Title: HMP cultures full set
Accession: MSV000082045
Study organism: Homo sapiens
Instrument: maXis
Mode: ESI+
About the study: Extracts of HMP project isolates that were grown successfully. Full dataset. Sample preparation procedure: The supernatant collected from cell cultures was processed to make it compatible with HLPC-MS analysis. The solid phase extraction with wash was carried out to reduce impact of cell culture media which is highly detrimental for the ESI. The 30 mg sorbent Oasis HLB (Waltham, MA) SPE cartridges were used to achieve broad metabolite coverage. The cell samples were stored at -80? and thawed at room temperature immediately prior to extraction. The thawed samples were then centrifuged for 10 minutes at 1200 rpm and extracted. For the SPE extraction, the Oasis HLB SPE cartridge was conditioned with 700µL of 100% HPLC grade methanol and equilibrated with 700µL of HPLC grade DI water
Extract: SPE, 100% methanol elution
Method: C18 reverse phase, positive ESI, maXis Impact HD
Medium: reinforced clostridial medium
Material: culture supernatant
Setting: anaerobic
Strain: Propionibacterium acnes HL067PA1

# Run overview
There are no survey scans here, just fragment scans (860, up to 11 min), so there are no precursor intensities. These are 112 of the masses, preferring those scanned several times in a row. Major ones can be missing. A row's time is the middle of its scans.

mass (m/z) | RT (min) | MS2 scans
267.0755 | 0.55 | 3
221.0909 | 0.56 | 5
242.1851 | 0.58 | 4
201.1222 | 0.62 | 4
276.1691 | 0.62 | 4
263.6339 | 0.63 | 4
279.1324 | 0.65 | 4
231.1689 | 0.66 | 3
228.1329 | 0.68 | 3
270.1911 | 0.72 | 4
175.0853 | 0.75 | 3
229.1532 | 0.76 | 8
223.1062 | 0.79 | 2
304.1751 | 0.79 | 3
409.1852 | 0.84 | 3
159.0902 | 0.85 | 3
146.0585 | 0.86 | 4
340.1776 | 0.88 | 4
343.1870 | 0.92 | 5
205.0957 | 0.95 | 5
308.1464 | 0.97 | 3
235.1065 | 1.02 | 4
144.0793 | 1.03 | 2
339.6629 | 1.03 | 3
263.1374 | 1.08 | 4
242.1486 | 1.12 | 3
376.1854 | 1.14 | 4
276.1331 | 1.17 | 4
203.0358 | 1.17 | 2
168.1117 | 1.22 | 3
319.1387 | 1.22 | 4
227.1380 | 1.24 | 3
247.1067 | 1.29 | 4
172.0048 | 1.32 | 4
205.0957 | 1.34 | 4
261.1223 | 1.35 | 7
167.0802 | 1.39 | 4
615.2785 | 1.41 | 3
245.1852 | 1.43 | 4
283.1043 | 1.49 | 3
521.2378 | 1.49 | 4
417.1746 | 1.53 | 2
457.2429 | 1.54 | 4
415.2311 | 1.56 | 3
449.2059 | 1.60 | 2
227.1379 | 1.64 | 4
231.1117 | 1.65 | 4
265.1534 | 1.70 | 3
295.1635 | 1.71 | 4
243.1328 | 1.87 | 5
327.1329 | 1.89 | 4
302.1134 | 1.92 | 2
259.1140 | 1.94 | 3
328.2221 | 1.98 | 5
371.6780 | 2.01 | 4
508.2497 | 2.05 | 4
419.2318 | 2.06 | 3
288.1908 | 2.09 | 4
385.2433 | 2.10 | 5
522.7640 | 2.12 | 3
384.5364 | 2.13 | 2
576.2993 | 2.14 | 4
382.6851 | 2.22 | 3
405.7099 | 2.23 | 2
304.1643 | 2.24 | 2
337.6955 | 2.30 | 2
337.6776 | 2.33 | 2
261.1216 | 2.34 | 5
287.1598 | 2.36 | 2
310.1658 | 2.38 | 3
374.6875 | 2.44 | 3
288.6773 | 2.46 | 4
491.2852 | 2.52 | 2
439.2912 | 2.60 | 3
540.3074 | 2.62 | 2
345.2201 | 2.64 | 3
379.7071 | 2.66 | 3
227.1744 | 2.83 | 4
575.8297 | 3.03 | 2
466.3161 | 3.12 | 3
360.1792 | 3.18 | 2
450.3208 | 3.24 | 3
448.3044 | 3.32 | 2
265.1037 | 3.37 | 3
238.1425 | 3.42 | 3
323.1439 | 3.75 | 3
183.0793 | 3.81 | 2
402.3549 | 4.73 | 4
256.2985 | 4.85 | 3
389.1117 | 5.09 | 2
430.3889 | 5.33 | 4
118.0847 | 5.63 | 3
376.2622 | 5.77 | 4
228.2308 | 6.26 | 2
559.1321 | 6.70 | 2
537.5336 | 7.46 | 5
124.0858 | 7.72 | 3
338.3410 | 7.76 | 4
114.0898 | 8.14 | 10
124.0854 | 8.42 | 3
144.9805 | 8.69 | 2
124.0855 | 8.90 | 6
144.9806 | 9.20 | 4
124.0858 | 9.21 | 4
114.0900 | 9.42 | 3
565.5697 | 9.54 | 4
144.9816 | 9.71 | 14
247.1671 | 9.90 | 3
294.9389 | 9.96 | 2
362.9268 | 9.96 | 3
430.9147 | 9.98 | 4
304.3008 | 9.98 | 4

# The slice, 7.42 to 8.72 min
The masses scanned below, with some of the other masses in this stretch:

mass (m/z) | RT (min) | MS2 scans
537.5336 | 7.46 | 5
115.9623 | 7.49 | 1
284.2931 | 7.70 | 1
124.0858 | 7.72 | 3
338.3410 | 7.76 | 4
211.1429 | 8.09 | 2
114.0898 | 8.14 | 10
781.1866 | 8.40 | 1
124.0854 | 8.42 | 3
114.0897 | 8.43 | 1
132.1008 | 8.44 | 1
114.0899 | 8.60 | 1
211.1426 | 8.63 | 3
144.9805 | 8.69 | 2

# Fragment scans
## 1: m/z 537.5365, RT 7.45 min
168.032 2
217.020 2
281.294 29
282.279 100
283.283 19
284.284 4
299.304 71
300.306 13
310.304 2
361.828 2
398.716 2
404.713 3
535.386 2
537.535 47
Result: Tentatively N-[2-(hexadecanoylamino)ethyl]hexadecanamide, CCCCCCCCCCCCCCCC(=O)NCCNC(=O)CCCCCCCCCCCCCCC or a related isomer (C34H68N2O2, [M+H]+). Confidence 0.66. Class: Fatty Acyls.
Peaks:
281.294 C18H37N2+
282.279 C18H36NO+
299.304 C18H39N2O+
537.535 precursor

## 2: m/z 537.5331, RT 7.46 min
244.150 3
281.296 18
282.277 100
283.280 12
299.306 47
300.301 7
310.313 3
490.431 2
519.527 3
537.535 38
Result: Tentatively N-[2-(hexadecanoylamino)ethyl]hexadecanamide, CCCCCCCCCCCCCCCC(=O)NCCNC(=O)CCCCCCCCCCCCCCC or a related isomer (C34H68N2O2, [M+H]+). Confidence 0.67. Class: Fatty Acyls.
Peaks:
281.296 C18H37N2+
282.277 C18H36NO+
299.306 C18H39N2O+
537.535 precursor

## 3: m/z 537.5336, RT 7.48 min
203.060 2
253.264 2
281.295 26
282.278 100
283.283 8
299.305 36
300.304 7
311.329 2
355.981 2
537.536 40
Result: Tentatively N-[2-(hexadecanoylamino)ethyl]hexadecanamide, CCCCCCCCCCCCCCCC(=O)NCCNC(=O)CCCCCCCCCCCCCCC or a related isomer (C34H68N2O2, [M+H]+). Confidence 0.67. Class: Fatty Acyls.
Peaks:
281.295 C18H37N2+
282.278 C18H36NO+
299.305 C18H39N2O+
537.536 precursor

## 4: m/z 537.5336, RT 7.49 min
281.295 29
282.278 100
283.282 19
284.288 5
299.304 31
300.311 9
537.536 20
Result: Tentatively N-[2-(hexadecanoylamino)ethyl]hexadecanamide, CCCCCCCCCCCCCCCC(=O)NCCNC(=O)CCCCCCCCCCCCCCC or a related isomer (C34H68N2O2, [M+H]+). Confidence 0.68. Class: Fatty Acyls.
Peaks:
281.295 C18H37N2+
282.278 C18H36NO+
299.304 C18H39N2O+
537.536 precursor

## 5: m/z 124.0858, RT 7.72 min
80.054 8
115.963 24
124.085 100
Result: Best ion formula, uncertain: C6H10N3+. This scan alone may not settle the call.

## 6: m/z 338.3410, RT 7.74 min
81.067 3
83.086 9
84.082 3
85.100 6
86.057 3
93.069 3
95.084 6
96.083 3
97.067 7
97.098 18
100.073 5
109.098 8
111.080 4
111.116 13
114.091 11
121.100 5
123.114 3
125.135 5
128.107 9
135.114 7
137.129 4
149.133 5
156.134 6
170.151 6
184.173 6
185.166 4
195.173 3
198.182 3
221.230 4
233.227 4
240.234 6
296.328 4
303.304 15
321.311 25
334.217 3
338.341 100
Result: The ion is C22H44NO+.

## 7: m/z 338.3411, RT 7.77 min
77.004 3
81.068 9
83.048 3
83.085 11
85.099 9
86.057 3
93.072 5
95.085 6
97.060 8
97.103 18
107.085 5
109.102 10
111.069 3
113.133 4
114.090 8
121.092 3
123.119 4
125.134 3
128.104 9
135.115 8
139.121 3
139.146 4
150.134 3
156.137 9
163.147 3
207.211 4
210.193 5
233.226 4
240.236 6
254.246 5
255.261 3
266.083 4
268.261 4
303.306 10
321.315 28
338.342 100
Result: A weak lead: FA 22:1 amide, C22H43NO, [M+H]+.

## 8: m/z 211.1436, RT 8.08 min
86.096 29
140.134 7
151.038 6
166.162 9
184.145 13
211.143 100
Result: C11H19N2O2+; most likely C11H18N2O2 as [M+H]+. No structure assigned.

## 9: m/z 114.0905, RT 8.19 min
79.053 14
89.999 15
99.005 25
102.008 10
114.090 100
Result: Best ion formula, uncertain: C6H12NO+. This scan alone may not settle the call.

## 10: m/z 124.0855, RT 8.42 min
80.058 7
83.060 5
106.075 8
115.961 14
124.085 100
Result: Best ion formula, uncertain: C4H11N3Na+. This scan alone may not settle the call.

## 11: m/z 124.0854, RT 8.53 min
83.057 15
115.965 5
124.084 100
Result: Best ion formula, uncertain: C4H11N3Na+. This scan alone may not settle the call. Confidence 0.61.
Peaks:
83.057 C2H8N2Na+ (C2H3N lost)
124.084 precursor

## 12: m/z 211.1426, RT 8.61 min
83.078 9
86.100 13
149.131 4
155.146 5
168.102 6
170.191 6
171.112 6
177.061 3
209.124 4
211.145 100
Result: Best ion formula, uncertain: C11H19N2O2+. This scan alone may not settle the call.

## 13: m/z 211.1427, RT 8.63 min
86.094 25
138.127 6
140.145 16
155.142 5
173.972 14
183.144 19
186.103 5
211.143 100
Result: The ion is C11H19N2O2+. This scan alone may not settle the call.

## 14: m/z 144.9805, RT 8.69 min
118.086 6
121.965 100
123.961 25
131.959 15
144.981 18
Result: Best ion formula, uncertain: C2H7ClO3P+. This scan alone may not settle the call. Some main peaks are unassigned, so the spectrum may be mixed.

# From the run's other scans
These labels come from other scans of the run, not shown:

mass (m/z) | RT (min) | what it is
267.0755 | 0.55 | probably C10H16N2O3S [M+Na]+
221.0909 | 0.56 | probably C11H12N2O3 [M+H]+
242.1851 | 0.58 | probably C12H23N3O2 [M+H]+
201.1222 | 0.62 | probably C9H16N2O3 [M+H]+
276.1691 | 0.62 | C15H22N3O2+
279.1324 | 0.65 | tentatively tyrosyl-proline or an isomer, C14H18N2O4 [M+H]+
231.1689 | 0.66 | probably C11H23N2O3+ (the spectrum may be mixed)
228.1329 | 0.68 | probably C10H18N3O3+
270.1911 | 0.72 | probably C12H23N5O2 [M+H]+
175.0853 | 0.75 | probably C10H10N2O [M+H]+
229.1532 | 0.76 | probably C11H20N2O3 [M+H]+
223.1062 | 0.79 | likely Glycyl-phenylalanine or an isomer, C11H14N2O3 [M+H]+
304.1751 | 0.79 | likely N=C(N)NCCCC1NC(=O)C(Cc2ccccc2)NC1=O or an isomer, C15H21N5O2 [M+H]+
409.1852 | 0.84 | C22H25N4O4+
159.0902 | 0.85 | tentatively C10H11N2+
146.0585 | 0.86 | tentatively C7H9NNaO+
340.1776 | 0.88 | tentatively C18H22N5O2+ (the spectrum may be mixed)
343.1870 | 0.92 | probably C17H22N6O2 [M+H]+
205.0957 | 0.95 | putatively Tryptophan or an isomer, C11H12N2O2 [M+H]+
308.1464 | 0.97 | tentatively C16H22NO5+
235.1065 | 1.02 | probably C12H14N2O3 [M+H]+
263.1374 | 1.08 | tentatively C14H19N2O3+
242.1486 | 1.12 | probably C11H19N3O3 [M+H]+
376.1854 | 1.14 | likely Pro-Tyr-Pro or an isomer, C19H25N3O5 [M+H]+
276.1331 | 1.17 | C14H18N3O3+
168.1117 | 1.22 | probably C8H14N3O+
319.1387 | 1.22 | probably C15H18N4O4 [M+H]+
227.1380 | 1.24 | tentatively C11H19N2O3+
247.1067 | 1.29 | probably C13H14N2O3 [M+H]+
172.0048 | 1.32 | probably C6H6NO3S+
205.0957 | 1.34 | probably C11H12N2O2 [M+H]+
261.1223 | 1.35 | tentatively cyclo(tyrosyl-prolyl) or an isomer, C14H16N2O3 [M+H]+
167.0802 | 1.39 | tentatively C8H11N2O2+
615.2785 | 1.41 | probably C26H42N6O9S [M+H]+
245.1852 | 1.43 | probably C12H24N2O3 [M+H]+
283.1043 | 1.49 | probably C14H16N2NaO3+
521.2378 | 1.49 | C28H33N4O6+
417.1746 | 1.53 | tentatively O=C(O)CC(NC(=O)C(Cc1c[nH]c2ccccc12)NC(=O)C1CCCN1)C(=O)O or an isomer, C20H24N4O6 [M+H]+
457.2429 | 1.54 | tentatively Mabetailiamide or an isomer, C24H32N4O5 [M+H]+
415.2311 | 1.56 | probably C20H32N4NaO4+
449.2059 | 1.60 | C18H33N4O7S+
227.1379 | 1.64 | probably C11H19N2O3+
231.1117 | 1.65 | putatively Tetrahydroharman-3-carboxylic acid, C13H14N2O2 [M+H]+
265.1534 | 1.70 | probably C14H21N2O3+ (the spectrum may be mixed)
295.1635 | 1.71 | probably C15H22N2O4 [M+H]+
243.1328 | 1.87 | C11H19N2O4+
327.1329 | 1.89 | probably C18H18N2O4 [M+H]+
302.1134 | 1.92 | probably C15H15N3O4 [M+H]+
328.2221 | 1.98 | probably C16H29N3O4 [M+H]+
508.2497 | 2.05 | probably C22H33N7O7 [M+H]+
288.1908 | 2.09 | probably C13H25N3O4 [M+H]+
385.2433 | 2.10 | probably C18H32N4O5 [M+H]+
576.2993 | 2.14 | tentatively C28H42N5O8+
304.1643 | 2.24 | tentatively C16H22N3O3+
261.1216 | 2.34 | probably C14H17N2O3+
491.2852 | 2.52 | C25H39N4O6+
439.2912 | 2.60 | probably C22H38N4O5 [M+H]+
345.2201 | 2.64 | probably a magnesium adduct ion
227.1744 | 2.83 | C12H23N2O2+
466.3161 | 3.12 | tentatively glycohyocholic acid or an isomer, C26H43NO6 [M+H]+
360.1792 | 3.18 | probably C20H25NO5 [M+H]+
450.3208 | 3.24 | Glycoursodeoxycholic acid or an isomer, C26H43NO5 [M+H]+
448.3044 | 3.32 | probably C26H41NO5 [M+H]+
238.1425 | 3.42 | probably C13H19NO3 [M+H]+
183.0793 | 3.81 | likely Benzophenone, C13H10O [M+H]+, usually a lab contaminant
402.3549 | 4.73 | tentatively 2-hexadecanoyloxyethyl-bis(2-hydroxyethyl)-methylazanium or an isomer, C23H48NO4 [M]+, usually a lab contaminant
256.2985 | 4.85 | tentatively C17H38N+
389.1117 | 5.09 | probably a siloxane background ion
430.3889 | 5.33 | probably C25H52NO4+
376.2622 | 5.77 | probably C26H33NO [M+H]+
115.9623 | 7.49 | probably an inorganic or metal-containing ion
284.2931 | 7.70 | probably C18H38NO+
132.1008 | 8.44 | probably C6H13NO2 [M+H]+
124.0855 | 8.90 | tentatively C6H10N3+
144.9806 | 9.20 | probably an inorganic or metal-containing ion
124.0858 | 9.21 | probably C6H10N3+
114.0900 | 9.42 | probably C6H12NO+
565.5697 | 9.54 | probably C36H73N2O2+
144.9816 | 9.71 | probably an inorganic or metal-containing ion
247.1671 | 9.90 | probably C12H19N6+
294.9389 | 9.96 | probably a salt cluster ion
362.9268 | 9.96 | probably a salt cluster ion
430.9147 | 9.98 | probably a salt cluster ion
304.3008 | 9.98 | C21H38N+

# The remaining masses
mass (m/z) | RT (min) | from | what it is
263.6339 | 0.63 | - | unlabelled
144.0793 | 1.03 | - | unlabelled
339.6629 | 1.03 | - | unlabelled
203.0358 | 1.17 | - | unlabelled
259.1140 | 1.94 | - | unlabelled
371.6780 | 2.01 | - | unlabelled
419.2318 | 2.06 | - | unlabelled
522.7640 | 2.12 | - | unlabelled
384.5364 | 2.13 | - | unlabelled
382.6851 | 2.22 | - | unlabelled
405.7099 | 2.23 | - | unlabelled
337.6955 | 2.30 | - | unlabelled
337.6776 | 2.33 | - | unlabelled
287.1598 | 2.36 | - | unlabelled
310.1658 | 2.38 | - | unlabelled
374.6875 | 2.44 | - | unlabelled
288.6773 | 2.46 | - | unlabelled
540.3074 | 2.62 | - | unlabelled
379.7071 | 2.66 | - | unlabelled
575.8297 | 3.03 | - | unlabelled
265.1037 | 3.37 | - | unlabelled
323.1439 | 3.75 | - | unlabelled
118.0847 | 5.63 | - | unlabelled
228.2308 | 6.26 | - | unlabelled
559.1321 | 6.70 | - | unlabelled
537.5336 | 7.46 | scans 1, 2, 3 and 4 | tentatively N-[2-(hexadecanoylamino)ethyl]hexadecanamide or an isomer, C34H68N2O2 [M+H]+, usually a lab contaminant
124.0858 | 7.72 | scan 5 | tentatively C6H10N3+
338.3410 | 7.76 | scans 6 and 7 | tentatively FA 22:1 amide, C22H43NO [M+H]+, usually a lab contaminant
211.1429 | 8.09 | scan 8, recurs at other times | probably C11H18N2O2 [M+H]+ (perhaps background, or a peak's tail)
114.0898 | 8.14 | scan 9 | tentatively C6H12NO+
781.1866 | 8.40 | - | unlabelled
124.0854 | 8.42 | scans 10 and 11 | tentatively C4H11N3Na+
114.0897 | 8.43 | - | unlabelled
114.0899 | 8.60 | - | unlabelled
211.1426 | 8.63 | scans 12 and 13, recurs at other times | tentatively C11H19N2O2+ (perhaps background, or a peak's tail)
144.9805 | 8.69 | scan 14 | tentatively C2H7ClO3P+ (the spectrum may be mixed)